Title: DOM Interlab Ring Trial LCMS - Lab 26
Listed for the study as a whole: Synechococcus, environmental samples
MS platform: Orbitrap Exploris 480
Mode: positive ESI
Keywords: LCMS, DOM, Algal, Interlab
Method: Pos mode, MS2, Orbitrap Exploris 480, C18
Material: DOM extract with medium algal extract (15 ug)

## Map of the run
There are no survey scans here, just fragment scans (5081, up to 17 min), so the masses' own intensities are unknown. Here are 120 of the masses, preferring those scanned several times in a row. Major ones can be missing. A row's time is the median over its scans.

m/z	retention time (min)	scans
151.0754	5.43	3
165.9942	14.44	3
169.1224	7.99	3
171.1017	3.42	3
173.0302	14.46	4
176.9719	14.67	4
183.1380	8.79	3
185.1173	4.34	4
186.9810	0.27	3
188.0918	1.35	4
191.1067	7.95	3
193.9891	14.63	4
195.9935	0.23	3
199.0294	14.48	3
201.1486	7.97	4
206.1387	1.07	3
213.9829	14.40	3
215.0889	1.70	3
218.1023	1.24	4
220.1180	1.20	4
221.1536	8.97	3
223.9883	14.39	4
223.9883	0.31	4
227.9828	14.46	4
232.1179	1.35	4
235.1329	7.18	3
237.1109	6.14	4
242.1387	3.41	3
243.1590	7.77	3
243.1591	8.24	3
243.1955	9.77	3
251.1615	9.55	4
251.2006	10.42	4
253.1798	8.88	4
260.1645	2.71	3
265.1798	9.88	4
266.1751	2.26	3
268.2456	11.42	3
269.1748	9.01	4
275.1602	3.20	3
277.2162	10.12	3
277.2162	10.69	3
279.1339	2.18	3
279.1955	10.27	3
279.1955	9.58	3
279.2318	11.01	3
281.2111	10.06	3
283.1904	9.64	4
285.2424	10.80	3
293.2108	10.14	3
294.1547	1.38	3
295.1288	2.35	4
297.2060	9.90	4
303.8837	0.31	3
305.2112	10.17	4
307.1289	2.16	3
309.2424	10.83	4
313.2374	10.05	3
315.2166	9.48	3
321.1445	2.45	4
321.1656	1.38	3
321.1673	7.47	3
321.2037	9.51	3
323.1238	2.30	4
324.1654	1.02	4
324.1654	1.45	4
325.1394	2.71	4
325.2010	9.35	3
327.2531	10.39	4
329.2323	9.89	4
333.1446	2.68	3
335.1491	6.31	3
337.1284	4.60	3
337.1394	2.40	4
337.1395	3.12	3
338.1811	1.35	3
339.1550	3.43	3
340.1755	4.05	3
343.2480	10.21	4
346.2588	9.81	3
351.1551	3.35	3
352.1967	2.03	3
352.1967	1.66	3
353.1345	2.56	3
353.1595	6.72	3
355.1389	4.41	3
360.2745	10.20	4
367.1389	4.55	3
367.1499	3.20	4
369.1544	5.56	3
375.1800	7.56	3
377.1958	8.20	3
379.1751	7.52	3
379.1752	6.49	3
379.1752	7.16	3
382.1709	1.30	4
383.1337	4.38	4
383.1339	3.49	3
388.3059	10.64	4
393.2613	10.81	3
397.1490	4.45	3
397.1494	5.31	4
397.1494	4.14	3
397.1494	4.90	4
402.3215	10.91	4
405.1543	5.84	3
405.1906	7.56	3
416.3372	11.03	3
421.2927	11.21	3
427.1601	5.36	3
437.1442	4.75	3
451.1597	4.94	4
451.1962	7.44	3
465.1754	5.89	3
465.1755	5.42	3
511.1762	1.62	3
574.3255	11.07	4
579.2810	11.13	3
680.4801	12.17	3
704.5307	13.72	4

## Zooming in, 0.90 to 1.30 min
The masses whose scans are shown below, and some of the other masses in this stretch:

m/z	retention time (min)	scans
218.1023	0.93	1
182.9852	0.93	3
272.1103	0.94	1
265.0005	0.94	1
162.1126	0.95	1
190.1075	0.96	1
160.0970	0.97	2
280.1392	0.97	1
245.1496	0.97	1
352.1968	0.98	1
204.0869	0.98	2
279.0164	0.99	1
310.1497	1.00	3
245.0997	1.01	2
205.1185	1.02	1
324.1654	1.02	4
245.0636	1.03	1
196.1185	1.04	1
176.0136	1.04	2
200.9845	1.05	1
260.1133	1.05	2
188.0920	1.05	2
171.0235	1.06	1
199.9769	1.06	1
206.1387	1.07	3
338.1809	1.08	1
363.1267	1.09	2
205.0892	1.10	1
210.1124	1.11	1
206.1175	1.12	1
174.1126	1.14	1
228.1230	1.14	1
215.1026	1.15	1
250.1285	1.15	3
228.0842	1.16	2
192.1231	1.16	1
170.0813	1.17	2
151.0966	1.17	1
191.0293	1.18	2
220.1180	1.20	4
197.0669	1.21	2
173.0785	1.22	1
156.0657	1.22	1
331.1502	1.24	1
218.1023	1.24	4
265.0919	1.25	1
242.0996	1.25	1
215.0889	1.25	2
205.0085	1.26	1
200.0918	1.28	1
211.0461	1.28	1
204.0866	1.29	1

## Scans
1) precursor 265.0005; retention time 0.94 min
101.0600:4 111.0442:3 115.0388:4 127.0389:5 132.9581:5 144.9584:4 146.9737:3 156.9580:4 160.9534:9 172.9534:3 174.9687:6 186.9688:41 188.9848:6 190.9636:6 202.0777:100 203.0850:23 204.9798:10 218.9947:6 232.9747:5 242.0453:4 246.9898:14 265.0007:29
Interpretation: Reads as metal adduct ion.

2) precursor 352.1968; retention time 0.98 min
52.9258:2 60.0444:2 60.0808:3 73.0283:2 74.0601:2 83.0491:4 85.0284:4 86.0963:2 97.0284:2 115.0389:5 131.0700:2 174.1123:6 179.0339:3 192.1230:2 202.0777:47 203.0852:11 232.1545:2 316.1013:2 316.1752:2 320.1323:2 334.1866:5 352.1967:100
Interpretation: Tentative composition C15H30NO8+. The call may need more than this one scan.

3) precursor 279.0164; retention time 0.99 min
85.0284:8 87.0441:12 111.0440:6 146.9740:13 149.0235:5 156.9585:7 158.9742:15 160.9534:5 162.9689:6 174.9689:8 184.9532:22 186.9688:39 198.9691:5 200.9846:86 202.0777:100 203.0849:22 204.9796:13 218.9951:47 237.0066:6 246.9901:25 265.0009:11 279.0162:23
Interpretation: Mass differences fit CH4O to 246.9901, C2H4O2 to 218.9951, C5H8O4 to 146.9740. Fragments with one fitting formula: 111.0440 C6H7O2+, 87.0441 C4H7O2+, 85.0284 C4H5O2+. Formula: undetermined. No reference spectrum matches.

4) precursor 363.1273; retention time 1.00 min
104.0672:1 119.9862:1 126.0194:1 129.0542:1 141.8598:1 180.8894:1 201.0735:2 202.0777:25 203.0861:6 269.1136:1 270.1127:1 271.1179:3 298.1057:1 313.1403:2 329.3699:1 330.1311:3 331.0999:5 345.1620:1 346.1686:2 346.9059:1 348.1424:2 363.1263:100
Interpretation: Mass differences fit CH4O to 331.0999. Fragments with one fitting formula: 129.0542 C6H9O3+. Formula: undetermined. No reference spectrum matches.

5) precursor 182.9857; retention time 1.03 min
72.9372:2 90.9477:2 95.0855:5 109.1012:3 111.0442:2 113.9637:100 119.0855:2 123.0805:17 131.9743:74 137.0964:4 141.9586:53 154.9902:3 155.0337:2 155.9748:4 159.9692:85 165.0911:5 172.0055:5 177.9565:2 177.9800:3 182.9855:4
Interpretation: Reads as inorganic or metal-containing ion. This scan alone may not settle the call.

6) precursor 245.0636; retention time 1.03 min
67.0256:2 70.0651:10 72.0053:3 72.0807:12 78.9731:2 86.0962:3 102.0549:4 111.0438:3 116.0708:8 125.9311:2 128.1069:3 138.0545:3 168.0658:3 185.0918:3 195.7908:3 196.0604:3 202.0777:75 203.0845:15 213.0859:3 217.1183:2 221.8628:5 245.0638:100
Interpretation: Fragments with one fitting formula: 102.0549 C4H8NO2+, 70.0651 C4H8N+. Formula: undetermined. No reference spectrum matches.

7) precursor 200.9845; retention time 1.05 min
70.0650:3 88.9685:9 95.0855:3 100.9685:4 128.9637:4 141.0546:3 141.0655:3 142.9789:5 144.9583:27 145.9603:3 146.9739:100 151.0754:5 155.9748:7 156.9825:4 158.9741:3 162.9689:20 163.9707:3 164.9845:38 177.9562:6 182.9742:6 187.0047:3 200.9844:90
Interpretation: Reads as inorganic or metal-containing ion.

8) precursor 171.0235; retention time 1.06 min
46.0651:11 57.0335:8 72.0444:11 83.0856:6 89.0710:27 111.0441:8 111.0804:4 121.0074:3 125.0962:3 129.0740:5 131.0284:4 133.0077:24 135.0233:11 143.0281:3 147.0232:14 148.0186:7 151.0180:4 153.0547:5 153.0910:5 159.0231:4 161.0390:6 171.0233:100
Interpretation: Mass differences fit HF to 151.0180, CO to 143.0281. Fragments with one fitting formula: 111.0441 C6H7O2+, 72.0444 C3H6NO+, 57.0335 C3H5O+. Formula: undetermined. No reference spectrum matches.

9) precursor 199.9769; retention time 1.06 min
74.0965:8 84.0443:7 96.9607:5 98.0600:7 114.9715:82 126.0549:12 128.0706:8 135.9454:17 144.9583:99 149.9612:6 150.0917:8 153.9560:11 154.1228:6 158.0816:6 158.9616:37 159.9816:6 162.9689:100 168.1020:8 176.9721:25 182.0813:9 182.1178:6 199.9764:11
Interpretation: Reads as inorganic or metal-containing ion.

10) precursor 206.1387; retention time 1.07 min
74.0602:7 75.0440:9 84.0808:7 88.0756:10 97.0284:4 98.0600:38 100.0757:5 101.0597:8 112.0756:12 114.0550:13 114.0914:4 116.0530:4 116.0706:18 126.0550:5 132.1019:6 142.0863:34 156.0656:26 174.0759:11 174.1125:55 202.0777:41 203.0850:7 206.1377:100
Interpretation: C9H20NO4+; most likely C9H19NO4 as [M+H]+. No structure assigned.
Peaks:
  206.1377 C9H20NO4+ (precursor)
  174.1125 C8H16NO3+ loss of CH4O
  142.0863 C7H12NO2+
  132.1019 C6H14NO2+ loss of C3H6O2
  126.0550 C6H8NO2+
  116.0706 C5H10NO2+ loss of C4H10O2
  114.0914 C6H12NO+ loss of C3H8O3
  112.0756 C6H10NO+
  101.0597 C5H9O2+
  100.0757 C5H10NO+
  98.0600 C5H8NO+
  97.0284 C5H5O2+
  88.0756 C4H10NO+
  84.0808 C5H10N+
  75.0440 C3H7O2+
  74.0602 C3H8NO+

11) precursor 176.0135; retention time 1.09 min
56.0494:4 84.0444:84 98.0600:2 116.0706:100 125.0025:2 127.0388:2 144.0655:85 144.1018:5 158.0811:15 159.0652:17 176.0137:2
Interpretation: Fragments with one fitting formula: 84.0444 C4H6NO+. Formula: undetermined. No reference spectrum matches.

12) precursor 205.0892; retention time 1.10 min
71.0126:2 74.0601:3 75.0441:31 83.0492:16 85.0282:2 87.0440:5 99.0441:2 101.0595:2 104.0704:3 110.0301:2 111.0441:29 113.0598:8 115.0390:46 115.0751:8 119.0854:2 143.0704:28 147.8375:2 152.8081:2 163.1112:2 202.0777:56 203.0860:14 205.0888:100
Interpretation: Fragments with one fitting formula: 143.0704 C7H11O3+, 115.0751 C6H11O2+, 115.0390 C5H7O3+, 113.0598 C6H9O2+, 87.0440 C4H7O2+, 83.0492 C5H7O+, 75.0441 C3H7O2+. Formula: undetermined. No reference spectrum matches.

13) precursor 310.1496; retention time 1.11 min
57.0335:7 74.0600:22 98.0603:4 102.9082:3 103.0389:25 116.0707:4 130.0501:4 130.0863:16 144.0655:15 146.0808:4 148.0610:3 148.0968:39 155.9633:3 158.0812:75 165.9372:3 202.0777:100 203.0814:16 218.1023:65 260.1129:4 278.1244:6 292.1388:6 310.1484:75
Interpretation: C12H24NO8+; most likely C12H23NO8 as [M+H]+. No structure assigned.
Peaks:
  310.1484 C12H24NO8+ (precursor)
  292.1388 C12H22NO7+ loss of H2O
  278.1244 C11H20NO7+ loss of CH4O
  260.1129 C11H18NO6+
  218.1023 C9H16NO5+ loss of C3H8O3
  158.0812 C7H12NO3+
  148.0968 C6H14NO3+
  144.0655 C6H10NO3+
  130.0863 C6H12NO2+
  130.0501 C5H8NO3+
  116.0707 C5H10NO2+
  103.0389 C4H7O3+
  74.0600 C3H8NO+
  57.0335 C3H5O+

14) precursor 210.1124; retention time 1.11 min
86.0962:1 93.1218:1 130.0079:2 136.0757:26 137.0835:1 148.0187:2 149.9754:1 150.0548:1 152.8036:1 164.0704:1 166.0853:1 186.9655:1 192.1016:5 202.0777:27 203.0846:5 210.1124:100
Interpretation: Tentative composition C11H16NO3+.
Peaks:
  210.1124 C11H16NO3+ (precursor)
  192.1016 C11H14NO2+ loss of H2O
  150.0548 C8H8NO2+ loss of C3H8O
  136.0757 C8H10NO+ loss of C3H6O2

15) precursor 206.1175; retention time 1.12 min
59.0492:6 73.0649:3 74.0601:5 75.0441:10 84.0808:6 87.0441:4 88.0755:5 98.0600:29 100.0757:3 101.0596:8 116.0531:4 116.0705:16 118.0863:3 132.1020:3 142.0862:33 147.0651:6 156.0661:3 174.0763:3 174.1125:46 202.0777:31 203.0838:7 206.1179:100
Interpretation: C12H16NO2+; most likely C12H15NO2 as [M+H]+. No structure assigned.
Peaks:
  206.1179 C12H16NO2+ (precursor)
  142.0862 C7H12NO2+ loss of C5H4
  118.0863 C5H12NO2+ loss of C7H4
  116.0705 C5H10NO2+ loss of C7H6
  101.0596 C5H9O2+
  100.0757 C5H10NO+
  98.0600 C5H8NO+
  88.0755 C4H10NO+
  87.0441 C4H7O2+
  84.0808 C5H10N+
  75.0441 C3H7O2+
  74.0601 C3H8NO+
  73.0649 C4H9O+
  59.0492 C3H7O+

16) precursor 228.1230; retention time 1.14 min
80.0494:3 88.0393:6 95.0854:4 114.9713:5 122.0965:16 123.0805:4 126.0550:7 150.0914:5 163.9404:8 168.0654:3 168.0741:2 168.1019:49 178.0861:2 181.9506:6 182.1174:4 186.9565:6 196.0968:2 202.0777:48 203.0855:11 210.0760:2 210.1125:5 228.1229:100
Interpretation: C11H18NO4+; most likely C11H17NO4 as [M+H]+. No structure assigned.
Peaks:
  228.1229 C11H18NO4+ (precursor)
  210.1125 C11H16NO3+ loss of H2O
  182.1174 C10H16NO2+ loss of CH2O2
  178.0861 C10H12NO2+
  168.1019 C9H14NO2+ loss of C2H4O2
  168.0654 C8H10NO3+ loss of C3H8O
  150.0914 C9H12NO+ loss of C2H6O3
  126.0550 C6H8NO2+
  123.0805 C8H11O+
  122.0965 C8H12N+
  95.0854 C7H11+
  88.0393 C3H6NO2+
  80.0494 C5H6N+

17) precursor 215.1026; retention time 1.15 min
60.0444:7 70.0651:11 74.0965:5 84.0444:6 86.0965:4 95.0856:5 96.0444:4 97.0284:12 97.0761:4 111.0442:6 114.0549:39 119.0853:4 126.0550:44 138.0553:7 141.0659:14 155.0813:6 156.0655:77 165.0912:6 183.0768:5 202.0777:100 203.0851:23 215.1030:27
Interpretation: Tentative composition C9H15N2O4+. The call may need more than this one scan.
Peaks:
  215.1030 C9H15N2O4+ (precursor)
  183.0768 C8H11N2O3+ loss of CH4O
  156.0655 C7H10NO3+ loss of C2H5NO
  155.0813 C7H11N2O2+ loss of C2H4O2
  141.0659 C6H9N2O2+ loss of C3H6O2
  138.0553 C7H8NO2+ loss of C2H7NO2
  126.0550 C6H8NO2+ loss of C3H7NO2
  114.0549 C5H8NO2+
  111.0442 C6H7O2+
  97.0284 C5H5O2+
  96.0444 C5H6NO+
  95.0856 C7H11+
  84.0444 C4H6NO+
  74.0965 C4H12N+
  70.0651 C4H8N+
  60.0444 C2H6NO+

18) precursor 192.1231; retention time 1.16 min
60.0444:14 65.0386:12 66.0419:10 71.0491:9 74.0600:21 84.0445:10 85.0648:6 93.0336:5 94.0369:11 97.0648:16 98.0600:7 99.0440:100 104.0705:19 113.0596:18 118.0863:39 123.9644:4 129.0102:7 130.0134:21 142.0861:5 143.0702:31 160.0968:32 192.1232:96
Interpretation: C8H18NO4+; most likely C8H17NO4 as [M+H]+. No structure assigned.
Peaks:
  192.1232 C8H18NO4+ (precursor)
  160.0968 C7H14NO3+ loss of CH4O
  143.0702 C7H11O3+
  142.0861 C7H12NO2+
  118.0863 C5H12NO2+ loss of C3H6O2
  113.0596 C6H9O2+
  104.0705 C4H10NO2+ loss of C4H8O2
  99.0440 C5H7O2+
  98.0600 C5H8NO+
  97.0648 C6H9O+
  93.0336 C6H5O+
  85.0648 C5H9O+
  84.0445 C4H6NO+
  74.0600 C3H8NO+
  71.0491 C4H7O+
  65.0386 C5H5+
  60.0444 C2H6NO+

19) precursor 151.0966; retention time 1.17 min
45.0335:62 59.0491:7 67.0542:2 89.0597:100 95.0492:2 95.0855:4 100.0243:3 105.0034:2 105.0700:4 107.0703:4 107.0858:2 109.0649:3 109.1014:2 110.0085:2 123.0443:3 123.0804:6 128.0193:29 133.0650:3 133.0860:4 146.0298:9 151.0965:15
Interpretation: Likely Triethylene glycol, OCCOCCOCCO (C6H14O4, [M+H]+).
Ranked candidates for C6H14O4 [M+H]+:
  Triethylene glycol, OCCOCCOCCO, p=0.77
  other, p=0.23
Peaks:
  151.0965 C6H15O4+ (precursor)
  107.0703 C4H11O3+ loss of C2H4O
  89.0597 C4H9O2+ (piece *CCOCCO)
  59.0491 C3H7O+ loss of C3H8O3
  45.0335 C2H5O+

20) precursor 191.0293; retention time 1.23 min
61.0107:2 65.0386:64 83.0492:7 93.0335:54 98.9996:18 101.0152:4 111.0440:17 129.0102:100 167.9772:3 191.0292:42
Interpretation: Fragments with one fitting formula: 65.0386 C5H5+. Formula: undetermined. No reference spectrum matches.

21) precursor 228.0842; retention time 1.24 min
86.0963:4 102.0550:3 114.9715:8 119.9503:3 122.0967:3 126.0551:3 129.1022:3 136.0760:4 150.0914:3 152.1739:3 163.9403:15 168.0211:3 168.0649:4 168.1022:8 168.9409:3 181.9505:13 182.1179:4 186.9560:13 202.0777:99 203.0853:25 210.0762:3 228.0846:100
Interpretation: The ion is C8H15NNaO5+. Another ion of the same compound would help confirm this.

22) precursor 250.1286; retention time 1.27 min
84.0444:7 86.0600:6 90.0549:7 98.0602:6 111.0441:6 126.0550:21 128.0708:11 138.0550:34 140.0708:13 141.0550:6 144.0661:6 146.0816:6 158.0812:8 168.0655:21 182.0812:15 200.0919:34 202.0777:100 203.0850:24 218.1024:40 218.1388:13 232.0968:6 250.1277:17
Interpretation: C10H20NO6+; most likely C10H19NO6 as [M+H]+. No structure assigned.
Ranked candidates for C10H19NO6 [M+H]+:
  COCC1OC(OC)C(NC(C)=O)C(O)C1O, p=0.08
  COC1OC(CO)C(OC)C(O)C1NC(C)=O, p=0.07
  other, p=0.85
Peaks:
  250.1277 C10H20NO6+ (precursor)
  218.1024 C9H16NO5+ loss of CH4O
  200.0919 C9H14NO4+
  182.0812 C9H12NO3+
  168.0655 C8H10NO3+
  158.0812 C7H12NO3+ loss of C3H8O3
  146.0816 C6H12NO3+
  144.0661 C6H10NO3+
  141.0550 C7H9O3+
  140.0708 C7H10NO2+
  138.0550 C7H8NO2+
  128.0708 C6H10NO2+
  126.0550 C6H8NO2+
  111.0441 C6H7O2+
  98.0602 C5H8NO+
  90.0549 C3H8NO2+
  86.0600 C4H8NO+
  84.0444 C4H6NO+

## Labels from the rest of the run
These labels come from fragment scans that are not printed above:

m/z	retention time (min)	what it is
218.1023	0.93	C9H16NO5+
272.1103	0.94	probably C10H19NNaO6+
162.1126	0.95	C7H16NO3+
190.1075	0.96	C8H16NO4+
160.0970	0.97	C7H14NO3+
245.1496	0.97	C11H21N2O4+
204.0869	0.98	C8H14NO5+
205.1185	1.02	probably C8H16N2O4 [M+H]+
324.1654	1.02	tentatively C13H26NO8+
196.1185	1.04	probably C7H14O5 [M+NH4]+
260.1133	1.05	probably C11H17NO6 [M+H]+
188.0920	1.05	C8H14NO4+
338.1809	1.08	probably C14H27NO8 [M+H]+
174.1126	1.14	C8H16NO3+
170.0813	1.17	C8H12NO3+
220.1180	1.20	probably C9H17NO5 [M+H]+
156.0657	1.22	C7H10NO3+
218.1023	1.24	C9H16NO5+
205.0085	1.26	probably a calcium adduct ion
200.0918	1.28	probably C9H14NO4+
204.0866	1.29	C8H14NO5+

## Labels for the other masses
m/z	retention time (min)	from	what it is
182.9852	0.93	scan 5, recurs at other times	probably an inorganic or metal-containing ion (perhaps background, or a peak's tail)
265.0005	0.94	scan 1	probably a metal adduct ion
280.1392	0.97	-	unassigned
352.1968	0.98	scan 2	tentatively C15H30NO8+
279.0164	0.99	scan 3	unassigned
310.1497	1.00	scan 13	probably C12H23NO8 [M+H]+
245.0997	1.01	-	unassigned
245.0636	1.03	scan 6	unassigned
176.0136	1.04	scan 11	unassigned
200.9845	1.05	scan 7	probably an inorganic or metal-containing ion
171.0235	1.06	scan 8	unassigned
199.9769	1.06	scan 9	probably an inorganic or metal-containing ion
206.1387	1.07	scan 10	probably C9H19NO4 [M+H]+
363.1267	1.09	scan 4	unassigned
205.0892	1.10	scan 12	unassigned
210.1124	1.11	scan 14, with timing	probably [M+H-H2O]+ of the molecule that gives 228.1230 (C11H17NO4)
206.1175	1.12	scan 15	probably C12H15NO2 [M+H]+
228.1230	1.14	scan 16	probably C11H17NO4 [M+H]+
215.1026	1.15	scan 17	tentatively C9H15N2O4+
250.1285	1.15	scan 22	probably C10H19NO6 [M+H]+
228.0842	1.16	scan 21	probably C8H15NNaO5+
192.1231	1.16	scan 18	probably C8H17NO4 [M+H]+
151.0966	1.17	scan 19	likely Triethylene glycol, C6H14O4 [M+H]+, usually a lab contaminant
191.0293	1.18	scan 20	unassigned
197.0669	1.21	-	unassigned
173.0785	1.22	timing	probably [M+Na]+ of the molecule that gives 151.0966 (likely Triethylene glycol), usually a lab contaminant
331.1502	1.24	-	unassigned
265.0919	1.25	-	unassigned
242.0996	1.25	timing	probably [M+Na]+ of the molecule that gives 220.1180 (C9H17NO5)
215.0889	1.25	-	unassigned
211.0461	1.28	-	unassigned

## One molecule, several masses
- At 1.14 min, 2 masses probably come from one molecule, C11H17NO4: 228.1230 [M+H]+ and 210.1124 [M+H-H2O]+.
- At 1.17 min, 2 masses probably come from one molecule, likely Triethylene glycol (C6H14O4), usually a lab contaminant: 151.0966 [M+H]+ and 173.0785 [M+Na]+.
- At 1.20 min, 2 masses probably come from one molecule, C9H17NO5: 220.1180 [M+H]+ and 242.0996 [M+Na]+.